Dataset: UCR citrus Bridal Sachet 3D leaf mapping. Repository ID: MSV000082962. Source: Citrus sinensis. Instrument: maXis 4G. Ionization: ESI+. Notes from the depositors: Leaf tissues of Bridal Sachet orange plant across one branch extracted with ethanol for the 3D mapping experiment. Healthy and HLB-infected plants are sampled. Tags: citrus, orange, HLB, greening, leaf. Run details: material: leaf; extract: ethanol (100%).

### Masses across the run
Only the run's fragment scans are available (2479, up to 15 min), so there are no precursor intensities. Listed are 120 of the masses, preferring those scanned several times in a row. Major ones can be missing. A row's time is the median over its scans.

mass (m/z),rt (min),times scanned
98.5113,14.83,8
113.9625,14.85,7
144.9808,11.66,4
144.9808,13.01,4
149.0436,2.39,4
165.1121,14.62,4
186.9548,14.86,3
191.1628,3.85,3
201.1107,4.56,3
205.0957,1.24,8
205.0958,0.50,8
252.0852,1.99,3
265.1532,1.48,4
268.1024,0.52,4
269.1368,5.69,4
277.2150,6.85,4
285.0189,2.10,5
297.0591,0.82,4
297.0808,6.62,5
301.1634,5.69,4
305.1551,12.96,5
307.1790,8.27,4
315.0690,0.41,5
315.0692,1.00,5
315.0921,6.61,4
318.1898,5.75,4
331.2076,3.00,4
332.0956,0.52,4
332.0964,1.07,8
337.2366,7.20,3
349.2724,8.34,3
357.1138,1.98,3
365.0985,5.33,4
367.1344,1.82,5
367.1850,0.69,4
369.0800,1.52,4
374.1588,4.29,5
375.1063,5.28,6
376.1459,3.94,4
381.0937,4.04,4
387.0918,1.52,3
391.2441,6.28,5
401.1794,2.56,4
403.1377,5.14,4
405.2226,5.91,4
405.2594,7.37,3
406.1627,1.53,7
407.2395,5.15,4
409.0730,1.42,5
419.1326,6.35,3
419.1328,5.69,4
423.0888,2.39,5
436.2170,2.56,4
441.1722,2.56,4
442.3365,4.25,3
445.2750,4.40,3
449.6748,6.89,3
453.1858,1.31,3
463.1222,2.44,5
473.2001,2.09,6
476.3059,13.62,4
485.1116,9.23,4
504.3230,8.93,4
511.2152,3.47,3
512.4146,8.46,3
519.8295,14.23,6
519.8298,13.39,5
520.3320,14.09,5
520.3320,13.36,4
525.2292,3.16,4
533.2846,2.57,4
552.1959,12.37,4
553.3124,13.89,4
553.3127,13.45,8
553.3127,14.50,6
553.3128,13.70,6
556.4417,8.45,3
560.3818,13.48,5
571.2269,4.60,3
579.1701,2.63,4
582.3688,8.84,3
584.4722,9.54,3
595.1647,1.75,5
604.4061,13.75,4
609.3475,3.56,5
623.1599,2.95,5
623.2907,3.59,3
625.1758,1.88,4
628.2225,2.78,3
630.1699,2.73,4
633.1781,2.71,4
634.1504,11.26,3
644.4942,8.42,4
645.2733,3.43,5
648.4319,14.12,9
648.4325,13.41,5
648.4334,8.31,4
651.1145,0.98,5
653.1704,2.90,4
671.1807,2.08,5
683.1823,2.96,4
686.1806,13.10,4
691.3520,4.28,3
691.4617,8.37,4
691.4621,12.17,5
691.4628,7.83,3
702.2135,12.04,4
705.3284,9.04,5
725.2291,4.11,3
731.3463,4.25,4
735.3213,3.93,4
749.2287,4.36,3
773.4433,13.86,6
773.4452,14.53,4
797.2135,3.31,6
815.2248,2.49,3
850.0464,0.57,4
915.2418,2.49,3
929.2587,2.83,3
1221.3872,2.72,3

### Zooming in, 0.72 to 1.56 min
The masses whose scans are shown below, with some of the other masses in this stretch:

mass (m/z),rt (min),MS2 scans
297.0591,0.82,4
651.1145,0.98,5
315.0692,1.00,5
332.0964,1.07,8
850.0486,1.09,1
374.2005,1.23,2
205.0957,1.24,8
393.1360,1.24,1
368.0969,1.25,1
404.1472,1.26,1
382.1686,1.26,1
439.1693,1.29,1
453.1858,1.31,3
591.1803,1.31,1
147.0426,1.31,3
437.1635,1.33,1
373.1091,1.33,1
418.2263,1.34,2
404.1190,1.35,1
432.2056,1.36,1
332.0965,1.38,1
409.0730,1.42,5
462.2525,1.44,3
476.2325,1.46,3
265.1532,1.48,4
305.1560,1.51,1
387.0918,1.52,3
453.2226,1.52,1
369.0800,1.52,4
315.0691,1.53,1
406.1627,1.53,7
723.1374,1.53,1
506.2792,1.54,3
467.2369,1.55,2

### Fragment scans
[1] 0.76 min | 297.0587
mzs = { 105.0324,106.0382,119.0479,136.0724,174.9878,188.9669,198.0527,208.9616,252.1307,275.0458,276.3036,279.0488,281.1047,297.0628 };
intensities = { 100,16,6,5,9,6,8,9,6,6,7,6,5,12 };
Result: Ion C13H13O8+, likely [M+H]+ of C13H12O8; structure open. This scan alone may not settle the call. Estimated probability 0.72.
Possible structures for C13H12O8 [M+H]+ (probability): 2-(2-benzoyloxy-2-oxoethyl)-2-hydroxybutanedioic acid, O=C(O)CC(O)(CC(=O)OC(=O)c1ccccc1)C(=O)O, p=8%; 2-benzoyloxypropane-1,2,3-tricarboxylic acid, O=C(O)CC(CC(=O)O)(OC(=O)c1ccccc1)C(=O)O, p=5%; something else, p=87%
Assigned peaks: m/z 105.0324 C7H5O+ (loss of C6H8O7); m/z 119.0479 C8H7O+ (loss of C5H6O7); m/z 174.9878 C5H3O7+ (loss of C8H10O); m/z 279.0488 C13H11O7+ (loss of H2O); m/z 297.0628 C13H13O8+ (precursor)

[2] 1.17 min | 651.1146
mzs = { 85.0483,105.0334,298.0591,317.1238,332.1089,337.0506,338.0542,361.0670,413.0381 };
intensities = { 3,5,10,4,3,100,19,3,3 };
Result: Best ion formula, uncertain: C26H28NaO18+. This scan alone may not settle the call. Estimated probability 0.78.
Assigned peaks: m/z 105.0334 C7H5O+

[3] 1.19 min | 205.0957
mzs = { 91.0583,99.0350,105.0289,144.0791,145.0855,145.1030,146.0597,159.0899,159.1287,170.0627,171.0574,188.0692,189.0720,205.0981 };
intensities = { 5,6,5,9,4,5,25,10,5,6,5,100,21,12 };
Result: Likely Tryptophan, NC(Cc1c[nH]c2ccccc12)C(=O)O (C11H12N2O2, [M+H]+). Estimated probability 0.87. Class: Indoles and derivatives. This scan alone may not settle the call.
Possible structures for C11H12N2O2 [M+H]+ (probability): Tryptophan, NC(Cc1c[nH]c2ccccc12)C(=O)O, p=87%; something else, p=13%
Assigned peaks: m/z 144.0791 C10H10N+ (loss of CH3NO2); m/z 146.0597 C9H8NO+ (loss of C2H5NO); m/z 159.0899 C10H11N2+ tryptophan immonium; m/z 188.0692 C11H10NO2+ (loss of NH3); m/z 205.0981 C11H13N2O2+ (precursor)

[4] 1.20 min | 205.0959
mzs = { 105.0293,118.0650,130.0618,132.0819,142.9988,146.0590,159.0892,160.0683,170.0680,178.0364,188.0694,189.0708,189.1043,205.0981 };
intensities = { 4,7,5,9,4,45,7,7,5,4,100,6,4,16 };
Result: Likely Tryptophan, NC(Cc1c[nH]c2ccccc12)C(=O)O (C11H12N2O2, [M+H]+). Estimated probability 0.87. Class: Indoles and derivatives. This scan alone may not settle the call.
Possible structures for C11H12N2O2 [M+H]+ (probability): Tryptophan, NC(Cc1c[nH]c2ccccc12)C(=O)O, p=87%; something else, p=13%
Assigned peaks: m/z 118.0650 C8H8N+ (loss of C3H5NO2); m/z 146.0590 C9H8NO+ (loss of C2H5NO); m/z 188.0694 C11H10NO2+ (loss of NH3); m/z 205.0981 C11H13N2O2+ (precursor)

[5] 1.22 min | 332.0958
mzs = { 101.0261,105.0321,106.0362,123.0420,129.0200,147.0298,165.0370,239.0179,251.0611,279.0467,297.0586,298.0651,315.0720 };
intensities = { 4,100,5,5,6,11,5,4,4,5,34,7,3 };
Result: Tentatively 2-benzoyloxy-3,4,5-trihydroxyhexanedioic acid, O=C(OC(C(=O)O)C(O)C(O)C(O)C(=O)O)c1ccccc1 (C13H14O9, [M+NH4]+). Estimated probability 0.54.
Possible structures for C13H14O9 [M+NH4]+ (probability): 2-benzoyloxy-3,4,5-trihydroxyhexanedioic acid, O=C(OC(C(=O)O)C(O)C(O)C(O)C(=O)O)c1ccccc1, p=54%; something else, p=46%
Assigned peaks: m/z 105.0321 C7H5O+; m/z 147.0298 C5H7O5+ (loss of C8H11NO4); m/z 239.0179 C10H7O7+; m/z 279.0467 C13H11O7+ (loss of 2 H2O + NH3); m/z 297.0586 C13H13O8+ (loss of H2O + NH3)

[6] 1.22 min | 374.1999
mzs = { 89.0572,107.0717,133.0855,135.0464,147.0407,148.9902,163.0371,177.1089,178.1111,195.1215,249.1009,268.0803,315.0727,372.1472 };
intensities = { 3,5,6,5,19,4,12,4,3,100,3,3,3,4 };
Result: [M+NH4]+ of C14H28O10; a weak lead is OCCOCCOCCOCCOC1OC(CO)C(O)C(O)C1O or something close to it. Estimated probability 0.59. Class: Organooxygen compounds. This scan alone may not settle the call.
Assigned peaks: m/z 133.0855 C6H13O3+; m/z 163.0371 C9H7O3+; m/z 195.1215 C8H19O5+ (loss of C6H13NO5)

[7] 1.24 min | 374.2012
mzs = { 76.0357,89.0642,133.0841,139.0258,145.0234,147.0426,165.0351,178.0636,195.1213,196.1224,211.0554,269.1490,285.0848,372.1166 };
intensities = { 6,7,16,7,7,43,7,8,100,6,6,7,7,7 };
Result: [M+NH4]+ of C14H28O10; a weak lead is OCCOCCOCCOCCOC1OC(CO)C(O)C(O)C1O or something close to it. Estimated probability 0.63. Class: Organooxygen compounds. This scan alone may not settle the call.
Assigned peaks: m/z 133.0841 C6H13O3+; m/z 147.0426 C9H7O2+; m/z 178.0636 C13H8N+; m/z 195.1213 C8H19O5+ (loss of C6H13NO5)

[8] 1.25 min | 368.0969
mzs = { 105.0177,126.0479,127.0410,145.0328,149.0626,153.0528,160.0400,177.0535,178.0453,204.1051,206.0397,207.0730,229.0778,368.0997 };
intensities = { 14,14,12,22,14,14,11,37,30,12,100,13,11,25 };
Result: Best ion formula, uncertain: C16H18NO9+. This scan alone may not settle the call. Estimated probability 0.84.
Assigned peaks: m/z 105.0177 C3H5O4+; m/z 153.0528 C8H9O3+; m/z 160.0400 C9H6NO2+; m/z 177.0535 C10H9O3+ (loss of C6H9NO6); m/z 368.0997 C16H18NO9+ (precursor)

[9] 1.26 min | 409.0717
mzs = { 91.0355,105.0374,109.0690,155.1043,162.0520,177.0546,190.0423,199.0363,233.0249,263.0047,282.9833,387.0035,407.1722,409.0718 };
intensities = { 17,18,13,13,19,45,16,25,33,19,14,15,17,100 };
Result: Composition C16H18NaO11+; not identified further. This scan alone may not settle the call.

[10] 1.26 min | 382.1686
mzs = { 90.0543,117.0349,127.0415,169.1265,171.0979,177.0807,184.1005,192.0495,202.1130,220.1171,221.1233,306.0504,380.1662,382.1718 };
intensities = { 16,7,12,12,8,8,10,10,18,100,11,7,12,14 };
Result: [M+H]+ of C15H27NO10; a weak lead is CC(C)(COC1OC(CO)C(O)C(O)C1O)C(O)C(=O)NCCC(=O)O or something close to it. Estimated probability 0.52. Class: Fatty Acyls. This scan alone may not settle the call.
Possible structures for C15H27NO10 [M+H]+ (probability): CC(C)(COC1OC(CO)C(O)C(O)C1O)C(O)C(=O)NCCC(=O)O, p=21%; something else, p=79%
Assigned peaks: m/z 90.0543 C3H8NO2+; m/z 192.0495 C6H10NO6+ (loss of C9H18O4); m/z 220.1171 C9H18NO5+ (loss of C6H10O5)

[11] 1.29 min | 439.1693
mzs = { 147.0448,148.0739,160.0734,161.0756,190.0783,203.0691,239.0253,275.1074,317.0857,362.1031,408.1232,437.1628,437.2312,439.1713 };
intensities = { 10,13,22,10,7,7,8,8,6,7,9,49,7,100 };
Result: Ion C20H27N2O9+, likely [M+H]+ of C20H26N2O9; structure open. This scan alone may not settle the call. Estimated probability 0.93.
Possible structures for C20H26N2O9 [M+H]+ (probability): CNCCc1c[nH]c2ccc(OC3OC(COC(=O)CC(=O)O)C(O)C(O)C3O)cc12 (in silico), p=16%; something else, p=84%
Assigned peaks: m/z 147.0448 C9H7O2+; m/z 148.0739 C9H10NO+; m/z 203.0691 C12H11O3+; m/z 317.0857 C13H17O9+ (loss of C7H10N2); m/z 439.1713 C20H27N2O9+ (precursor)

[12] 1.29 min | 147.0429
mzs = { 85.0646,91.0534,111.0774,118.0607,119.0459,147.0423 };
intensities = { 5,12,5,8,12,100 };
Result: Composition C9H7O2+; not identified further. This scan alone may not settle the call.

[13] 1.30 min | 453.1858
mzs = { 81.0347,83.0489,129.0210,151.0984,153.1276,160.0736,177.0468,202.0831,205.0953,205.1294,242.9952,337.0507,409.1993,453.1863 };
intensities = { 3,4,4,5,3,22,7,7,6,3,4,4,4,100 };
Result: Ion C21H29N2O9+, likely [M+H]+ of C21H28N2O9; structure open. This scan alone may not settle the call. Estimated probability 0.92.
Assigned peaks: m/z 81.0347 C5H5O+; m/z 83.0489 C5H7O+; m/z 153.1276 C10H17O+; m/z 160.0736 C10H10NO+; m/z 205.0953 C11H13N2O2+; m/z 409.1993 C20H29N2O7+ (loss of CO2); m/z 453.1863 C21H29N2O9+ (precursor)

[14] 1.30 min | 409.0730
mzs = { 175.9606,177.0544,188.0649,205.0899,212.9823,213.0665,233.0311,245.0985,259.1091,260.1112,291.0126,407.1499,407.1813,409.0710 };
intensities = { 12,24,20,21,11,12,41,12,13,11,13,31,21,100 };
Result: Best ion formula, uncertain: C16H18NaO11+. This scan alone may not settle the call.

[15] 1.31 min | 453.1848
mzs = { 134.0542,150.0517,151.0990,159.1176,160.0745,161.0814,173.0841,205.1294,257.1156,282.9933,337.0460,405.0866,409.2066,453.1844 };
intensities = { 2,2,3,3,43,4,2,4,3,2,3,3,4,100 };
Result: Ion C21H29N2O9+, likely [M+H]+ of C21H28N2O9; structure open. This scan alone may not settle the call. Estimated probability 0.89.
Possible structures for C21H28N2O9 [M+H]+ (probability): CN(C)CCc1c[nH]c2ccc(OC3OC(COC(=O)CC(=O)O)C(O)C(O)C3O)cc12 (in silico), p=10%; CN(C)CCc1c[nH]c2cccc(OC3OC(COC(=O)CC(=O)O)C(O)C(O)C3O)c12 (in silico), p=5%; something else, p=85%
Assigned peaks: m/z 159.1176 C12H15+; m/z 160.0745 C10H10NO+; m/z 161.0814 C7H13O4+; m/z 257.1156 C16H17O3+ (loss of C5H12N2O6); m/z 453.1844 C21H29N2O9+ (precursor)

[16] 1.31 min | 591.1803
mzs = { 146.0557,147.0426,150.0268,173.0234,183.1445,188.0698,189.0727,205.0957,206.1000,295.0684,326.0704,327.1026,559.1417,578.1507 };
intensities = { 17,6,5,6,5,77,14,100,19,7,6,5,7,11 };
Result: Candidate ion formulas, none certain: C31H31N2O8S+ 0.15.

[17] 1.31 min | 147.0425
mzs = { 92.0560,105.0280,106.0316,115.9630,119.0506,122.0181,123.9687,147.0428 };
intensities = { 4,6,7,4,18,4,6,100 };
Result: Composition C9H7O2+; not identified further. This scan alone may not settle the call.

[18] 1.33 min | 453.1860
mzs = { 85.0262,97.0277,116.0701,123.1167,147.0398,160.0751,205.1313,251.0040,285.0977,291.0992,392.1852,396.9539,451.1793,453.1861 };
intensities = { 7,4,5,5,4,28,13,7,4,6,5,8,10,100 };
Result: Ion C21H29N2O9+, likely [M+H]+ of C21H28N2O9; structure open. This scan alone may not settle the call. Estimated probability 0.92.
Assigned peaks: m/z 97.0277 C5H5O2+; m/z 116.0701 C5H10NO2+; m/z 123.1167 C9H15+; m/z 147.0398 C4H7N2O4+; m/z 160.0751 C10H10NO+; m/z 205.1313 C12H17N2O+; m/z 285.0977 C13H17O7+ (loss of C8H12N2O2)

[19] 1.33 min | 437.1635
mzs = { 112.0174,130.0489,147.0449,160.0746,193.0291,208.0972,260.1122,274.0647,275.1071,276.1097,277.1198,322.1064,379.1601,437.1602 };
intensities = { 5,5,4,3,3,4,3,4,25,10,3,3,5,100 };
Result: Composition C16H30NaO12+; not identified further. This ion alone may not settle the call.

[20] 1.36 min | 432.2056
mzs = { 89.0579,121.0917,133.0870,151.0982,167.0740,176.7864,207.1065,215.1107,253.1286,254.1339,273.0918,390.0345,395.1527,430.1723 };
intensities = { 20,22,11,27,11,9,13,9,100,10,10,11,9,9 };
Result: Composition C16H34NO12+; not identified further. This scan alone may not settle the call. Estimated probability 0.90.
Assigned peaks: m/z 89.0579 C4H9O2+; m/z 133.0870 C6H13O3+; m/z 253.1286 C10H21O7+ (loss of C6H13NO5)

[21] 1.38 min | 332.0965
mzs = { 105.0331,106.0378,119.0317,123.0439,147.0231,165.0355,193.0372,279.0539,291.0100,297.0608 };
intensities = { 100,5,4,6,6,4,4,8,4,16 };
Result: Tentatively 2-benzoyloxy-3,4,5-trihydroxyhexanedioic acid, O=C(OC(C(=O)O)C(O)C(O)C(O)C(=O)O)c1ccccc1 (C13H14O9, [M+NH4]+). Estimated probability 0.53.
Possible structures for C13H14O9 [M+NH4]+ (probability): 2-benzoyloxy-3,4,5-trihydroxyhexanedioic acid, O=C(OC(C(=O)O)C(O)C(O)C(O)C(=O)O)c1ccccc1, p=53%; something else, p=47%
Assigned peaks: m/z 105.0331 C7H5O+; m/z 123.0439 C7H7O2+; m/z 297.0608 C13H13O8+ (loss of H2O + NH3)

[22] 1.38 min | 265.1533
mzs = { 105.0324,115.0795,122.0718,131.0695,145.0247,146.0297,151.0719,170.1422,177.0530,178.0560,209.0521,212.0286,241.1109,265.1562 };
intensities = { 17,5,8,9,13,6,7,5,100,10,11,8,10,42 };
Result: [M+H]+ of C14H20N2O3; a weak lead is Feruloylputrescine, COc1cc(C=CC(=O)NCCCCN)ccc1O or something close to it. Estimated probability 0.53.
Possible structures for C14H20N2O3 [M+H]+ (probability): Feruloylputrescine, COc1cc(C=CC(=O)NCCCCN)ccc1O, p=38%; COc1ccc(C=CC(=O)NCCCCN)cc1O, p=6%; something else, p=56%
Assigned peaks: m/z 105.0324 C7H5O+ (loss of C7H16N2O2); m/z 131.0695 C6H11O3+ (loss of C8H10N2); m/z 177.0530 C10H9O3+ (loss of C4H12N2); m/z 265.1562 C14H21N2O3+ (precursor)

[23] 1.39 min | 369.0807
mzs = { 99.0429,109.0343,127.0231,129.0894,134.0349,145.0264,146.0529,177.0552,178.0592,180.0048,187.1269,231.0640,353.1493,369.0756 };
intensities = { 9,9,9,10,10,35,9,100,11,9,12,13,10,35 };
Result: Best ion formula, uncertain: C16H17O10+. Estimated probability 0.58.
Assigned peaks: m/z 99.0429 C5H7O2+; m/z 145.0264 C9H5O2+; m/z 177.0552 C10H9O3+ (loss of C6H8O7); m/z 231.0640 C13H11O4+ (loss of C3H6O6)

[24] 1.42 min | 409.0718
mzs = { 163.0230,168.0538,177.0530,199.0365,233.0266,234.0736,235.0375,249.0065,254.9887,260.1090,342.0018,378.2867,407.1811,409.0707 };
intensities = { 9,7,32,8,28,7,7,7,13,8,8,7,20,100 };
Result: Best ion formula, uncertain: C16H18NaO11+. This scan alone may not settle the call.

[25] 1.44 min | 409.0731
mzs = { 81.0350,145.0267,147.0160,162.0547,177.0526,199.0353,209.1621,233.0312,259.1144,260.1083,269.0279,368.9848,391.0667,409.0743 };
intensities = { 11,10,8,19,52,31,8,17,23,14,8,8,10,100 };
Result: Best ion formula, uncertain: C16H18NaO11+. This scan alone may not settle the call.

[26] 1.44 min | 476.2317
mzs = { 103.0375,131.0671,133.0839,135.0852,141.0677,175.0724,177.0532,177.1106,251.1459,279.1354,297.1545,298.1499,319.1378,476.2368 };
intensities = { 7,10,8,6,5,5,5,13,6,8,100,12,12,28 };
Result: Best ion formula, uncertain: C18H38NO13+. This scan alone may not settle the call. Estimated probability 0.70.
Assigned peaks: m/z 103.0375 C4H7O3+; m/z 133.0839 C6H13O3+; m/z 177.0532 C10H9O3+; m/z 177.1106 C8H17O4+; m/z 251.1459 C11H23O6+; m/z 297.1545 C12H25O8+ (loss of C6H13NO5); m/z 298.1499 C11H24NO8+ (loss of C7H14O5); m/z 476.2368 C18H38NO13+ (precursor)

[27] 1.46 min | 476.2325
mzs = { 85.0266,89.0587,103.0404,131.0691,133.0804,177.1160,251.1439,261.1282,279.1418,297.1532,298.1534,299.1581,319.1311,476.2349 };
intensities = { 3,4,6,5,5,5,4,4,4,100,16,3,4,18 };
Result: Best ion formula, uncertain: C18H38NO13+. Estimated probability 0.71.
Possible structures for C18H34O13 [M+NH4]+ (probability): O=C(O)COCCOCCOCCOCCOCCOC1OC(CO)C(O)C(O)C1O (in silico), p=12%; something else, p=88%
Assigned peaks: m/z 89.0587 C4H9O2+; m/z 131.0691 C6H11O3+; m/z 279.1418 C12H23O7+ (loss of C6H15NO6); m/z 297.1532 C12H25O8+ (loss of C6H13NO5); m/z 476.2349 C18H38NO13+ (precursor)

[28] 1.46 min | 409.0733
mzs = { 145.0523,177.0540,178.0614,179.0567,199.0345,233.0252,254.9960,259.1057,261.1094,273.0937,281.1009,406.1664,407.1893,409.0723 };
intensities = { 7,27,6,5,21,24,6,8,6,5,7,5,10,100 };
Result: [M+Na]+ of C16H18O11; a weak lead is O-Feruloylgalactaric acid, COc1cc(C=CC(=O)OC(C(=O)O)C(O)C(O)C(O)C(=O)O)ccc1O or something close to it. Estimated probability 0.58.
Possible structures for C16H18O11 [M+Na]+ (probability): O-Feruloylgalactaric acid, COc1cc(C=CC(=O)OC(C(=O)O)C(O)C(O)C(O)C(=O)O)ccc1O, p=31%; something else, p=69%
Assigned peaks: m/z 177.0540 C10H9O3+; m/z 199.0345 C10H8NaO3+; m/z 233.0252 C6H10NaO8+ (loss of C10H8O3); m/z 409.0723 C16H18NaO11+ (precursor)

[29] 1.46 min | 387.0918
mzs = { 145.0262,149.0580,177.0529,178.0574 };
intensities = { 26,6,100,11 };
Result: Ion C16H19O11+, likely [M+H]+ of C16H18O11; structure open. This scan alone may not settle the call. Estimated probability 0.92.
Possible structures for C16H18O11 [M+H]+ (probability): O-Feruloylgalactaric acid, COc1cc(C=CC(=O)OC(C(=O)O)C(O)C(O)C(O)C(=O)O)ccc1O, p=26%; something else, p=74%
Assigned peaks: m/z 149.0580 C9H9O2+; m/z 177.0529 C10H9O3+

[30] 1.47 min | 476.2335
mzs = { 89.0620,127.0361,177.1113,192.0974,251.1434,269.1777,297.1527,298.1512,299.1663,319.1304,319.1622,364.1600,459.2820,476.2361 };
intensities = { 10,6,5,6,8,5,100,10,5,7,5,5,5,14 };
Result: Best ion formula, uncertain: C18H38NO13+. This scan alone may not settle the call. Estimated probability 0.70.
Assigned peaks: m/z 177.1113 C8H17O4+; m/z 297.1527 C12H25O8+ (loss of C6H13NO5); m/z 298.1512 C11H24NO8+ (loss of C7H14O5); m/z 299.1663 C12H27O8+ (loss of C6H11NO5); m/z 364.1600 C15H26NO9+; m/z 476.2361 C18H38NO13+ (precursor)

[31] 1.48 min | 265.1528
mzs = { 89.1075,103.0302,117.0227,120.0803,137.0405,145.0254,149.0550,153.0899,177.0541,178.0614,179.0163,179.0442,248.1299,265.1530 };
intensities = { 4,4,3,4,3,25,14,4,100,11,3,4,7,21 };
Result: Likely Feruloylputrescine, COc1cc(C=CC(=O)NCCCCN)ccc1O (C14H20N2O3, [M+H]+). This scan alone may not settle the call. Estimated probability 0.72.
Possible structures for C14H20N2O3 [M+H]+ (probability): Feruloylputrescine, COc1cc(C=CC(=O)NCCCCN)ccc1O, p=72%; COc1ccc(C=CC(=O)NCCCCN)cc1O, p=6%; something else, p=22%
Assigned peaks: m/z 177.0541 C10H9O3+ feruloyl acylium; m/z 265.1530 C14H21N2O3+ (precursor)

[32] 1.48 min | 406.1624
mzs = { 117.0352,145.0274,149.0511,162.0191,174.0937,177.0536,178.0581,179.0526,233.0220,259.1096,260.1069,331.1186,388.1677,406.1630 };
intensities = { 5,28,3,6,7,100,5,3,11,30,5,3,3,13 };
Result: Composition C24H24NO5+; not identified further. This scan alone may not settle the call. Estimated probability 0.91.
Assigned peaks: m/z 145.0274 C9H5O2+; m/z 177.0536 C10H9O3+; m/z 259.1096 C19H15O+ (loss of C5H9NO4); m/z 260.1069 C18H14NO+ (loss of C6H10O4); m/z 406.1630 C24H24NO5+ (precursor)

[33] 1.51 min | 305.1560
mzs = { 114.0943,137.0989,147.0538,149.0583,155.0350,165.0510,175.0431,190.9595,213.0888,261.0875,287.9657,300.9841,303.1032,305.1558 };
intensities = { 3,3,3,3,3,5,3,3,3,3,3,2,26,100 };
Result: Composition C12H26NaO7+; not identified further. This ion alone may not settle the call.

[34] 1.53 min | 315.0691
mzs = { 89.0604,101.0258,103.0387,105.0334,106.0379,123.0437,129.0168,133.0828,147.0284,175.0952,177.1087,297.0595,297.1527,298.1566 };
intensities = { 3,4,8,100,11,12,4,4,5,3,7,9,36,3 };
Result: Tentatively 2-benzoyloxy-3,4,5-trihydroxyhexanedioic acid, O=C(OC(C(=O)O)C(O)C(O)C(O)C(=O)O)c1ccccc1 (C13H14O9, [M+H]+). Estimated probability 0.59.
Possible structures for C13H14O9 [M+H]+ (probability): 2-benzoyloxy-3,4,5-trihydroxyhexanedioic acid, O=C(OC(C(=O)O)C(O)C(O)C(O)C(=O)O)c1ccccc1, p=59%; something else, p=41%
Assigned peaks: m/z 103.0387 C4H7O3+; m/z 105.0334 C7H5O+; m/z 123.0437 C7H7O2+ (loss of C6H8O7); m/z 129.0168 C5H5O4+ (loss of C8H10O5); m/z 147.0284 C5H7O5+ (loss of C8H8O4); m/z 297.0595 C13H13O8+ (loss of H2O)

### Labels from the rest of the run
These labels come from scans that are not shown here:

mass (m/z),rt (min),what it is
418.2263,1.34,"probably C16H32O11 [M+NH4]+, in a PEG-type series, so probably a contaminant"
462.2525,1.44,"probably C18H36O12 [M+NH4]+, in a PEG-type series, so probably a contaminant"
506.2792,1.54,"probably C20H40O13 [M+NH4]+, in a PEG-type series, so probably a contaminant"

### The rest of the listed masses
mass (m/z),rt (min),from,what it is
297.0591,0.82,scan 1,probably C13H12O8 [M+H]+
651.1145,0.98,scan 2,tentatively C26H28NaO18+
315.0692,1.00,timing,probably [M+H]+ of the molecule that gives 332.0964 (C13H14O9)
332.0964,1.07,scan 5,"tentatively 2-benzoyloxy-3,4,5-trihydroxyhexanedioic acid, C13H14O9 [M+NH4]+"
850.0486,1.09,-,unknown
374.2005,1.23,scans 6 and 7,"tentatively OCCOCCOCCOCCOC1OC(CO)C(O)C(O)C1O or an isomer, C14H28O10 [M+NH4]+, usually a lab contaminant"
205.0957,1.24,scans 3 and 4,"likely Tryptophan, C11H12N2O2 [M+H]+"
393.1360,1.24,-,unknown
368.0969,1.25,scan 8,tentatively C16H18NO9+
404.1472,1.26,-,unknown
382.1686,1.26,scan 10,"tentatively CC(C)(COC1OC(CO)C(O)C(O)C1O)C(O)C(=O)NCCC(=O)O or an isomer, C15H27NO10 [M+H]+"
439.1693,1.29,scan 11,probably C20H26N2O9 [M+H]+
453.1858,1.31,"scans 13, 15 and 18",probably C21H28N2O9 [M+H]+
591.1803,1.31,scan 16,unknown
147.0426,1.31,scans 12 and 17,probably C9H7O2+
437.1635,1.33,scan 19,probably C16H30NaO12+
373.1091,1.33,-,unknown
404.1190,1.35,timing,probably [M+NH4]+ of the molecule that gives 409.0730 (tentatively O-Feruloylgalactaric acid or an isomer)
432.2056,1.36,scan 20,probably C16H34NO12+
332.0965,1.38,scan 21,"tentatively 2-benzoyloxy-3,4,5-trihydroxyhexanedioic acid, C13H14O9 [M+NH4]+"
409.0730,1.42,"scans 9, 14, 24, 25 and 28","tentatively O-Feruloylgalactaric acid or an isomer, C16H18O11 [M+Na]+"
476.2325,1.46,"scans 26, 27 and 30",tentatively C18H38NO13+
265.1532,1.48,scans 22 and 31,"likely Feruloylputrescine, C14H20N2O3 [M+H]+"
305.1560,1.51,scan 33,probably C12H26NaO7+
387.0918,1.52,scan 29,probably C16H18O11 [M+H]+
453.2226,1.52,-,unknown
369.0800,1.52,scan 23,tentatively C16H17O10+
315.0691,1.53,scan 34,"tentatively 2-benzoyloxy-3,4,5-trihydroxyhexanedioic acid, C13H14O9 [M+H]+"
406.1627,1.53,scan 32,probably C24H24NO5+
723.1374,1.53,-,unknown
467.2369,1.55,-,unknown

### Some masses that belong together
- At 1.07 min, 2 masses probably come from one molecule, tentatively 2-benzoyloxy-3,4,5-trihydroxyhexanedioic acid (C13H14O9): 332.0964 [M+NH4]+ and 315.0692 [M+H]+.
- At 1.42 min, 2 masses probably come from one molecule, tentatively O-Feruloylgalactaric acid or an isomer (C16H18O11): 409.0730 [M+Na]+ and 404.1190 [M+NH4]+.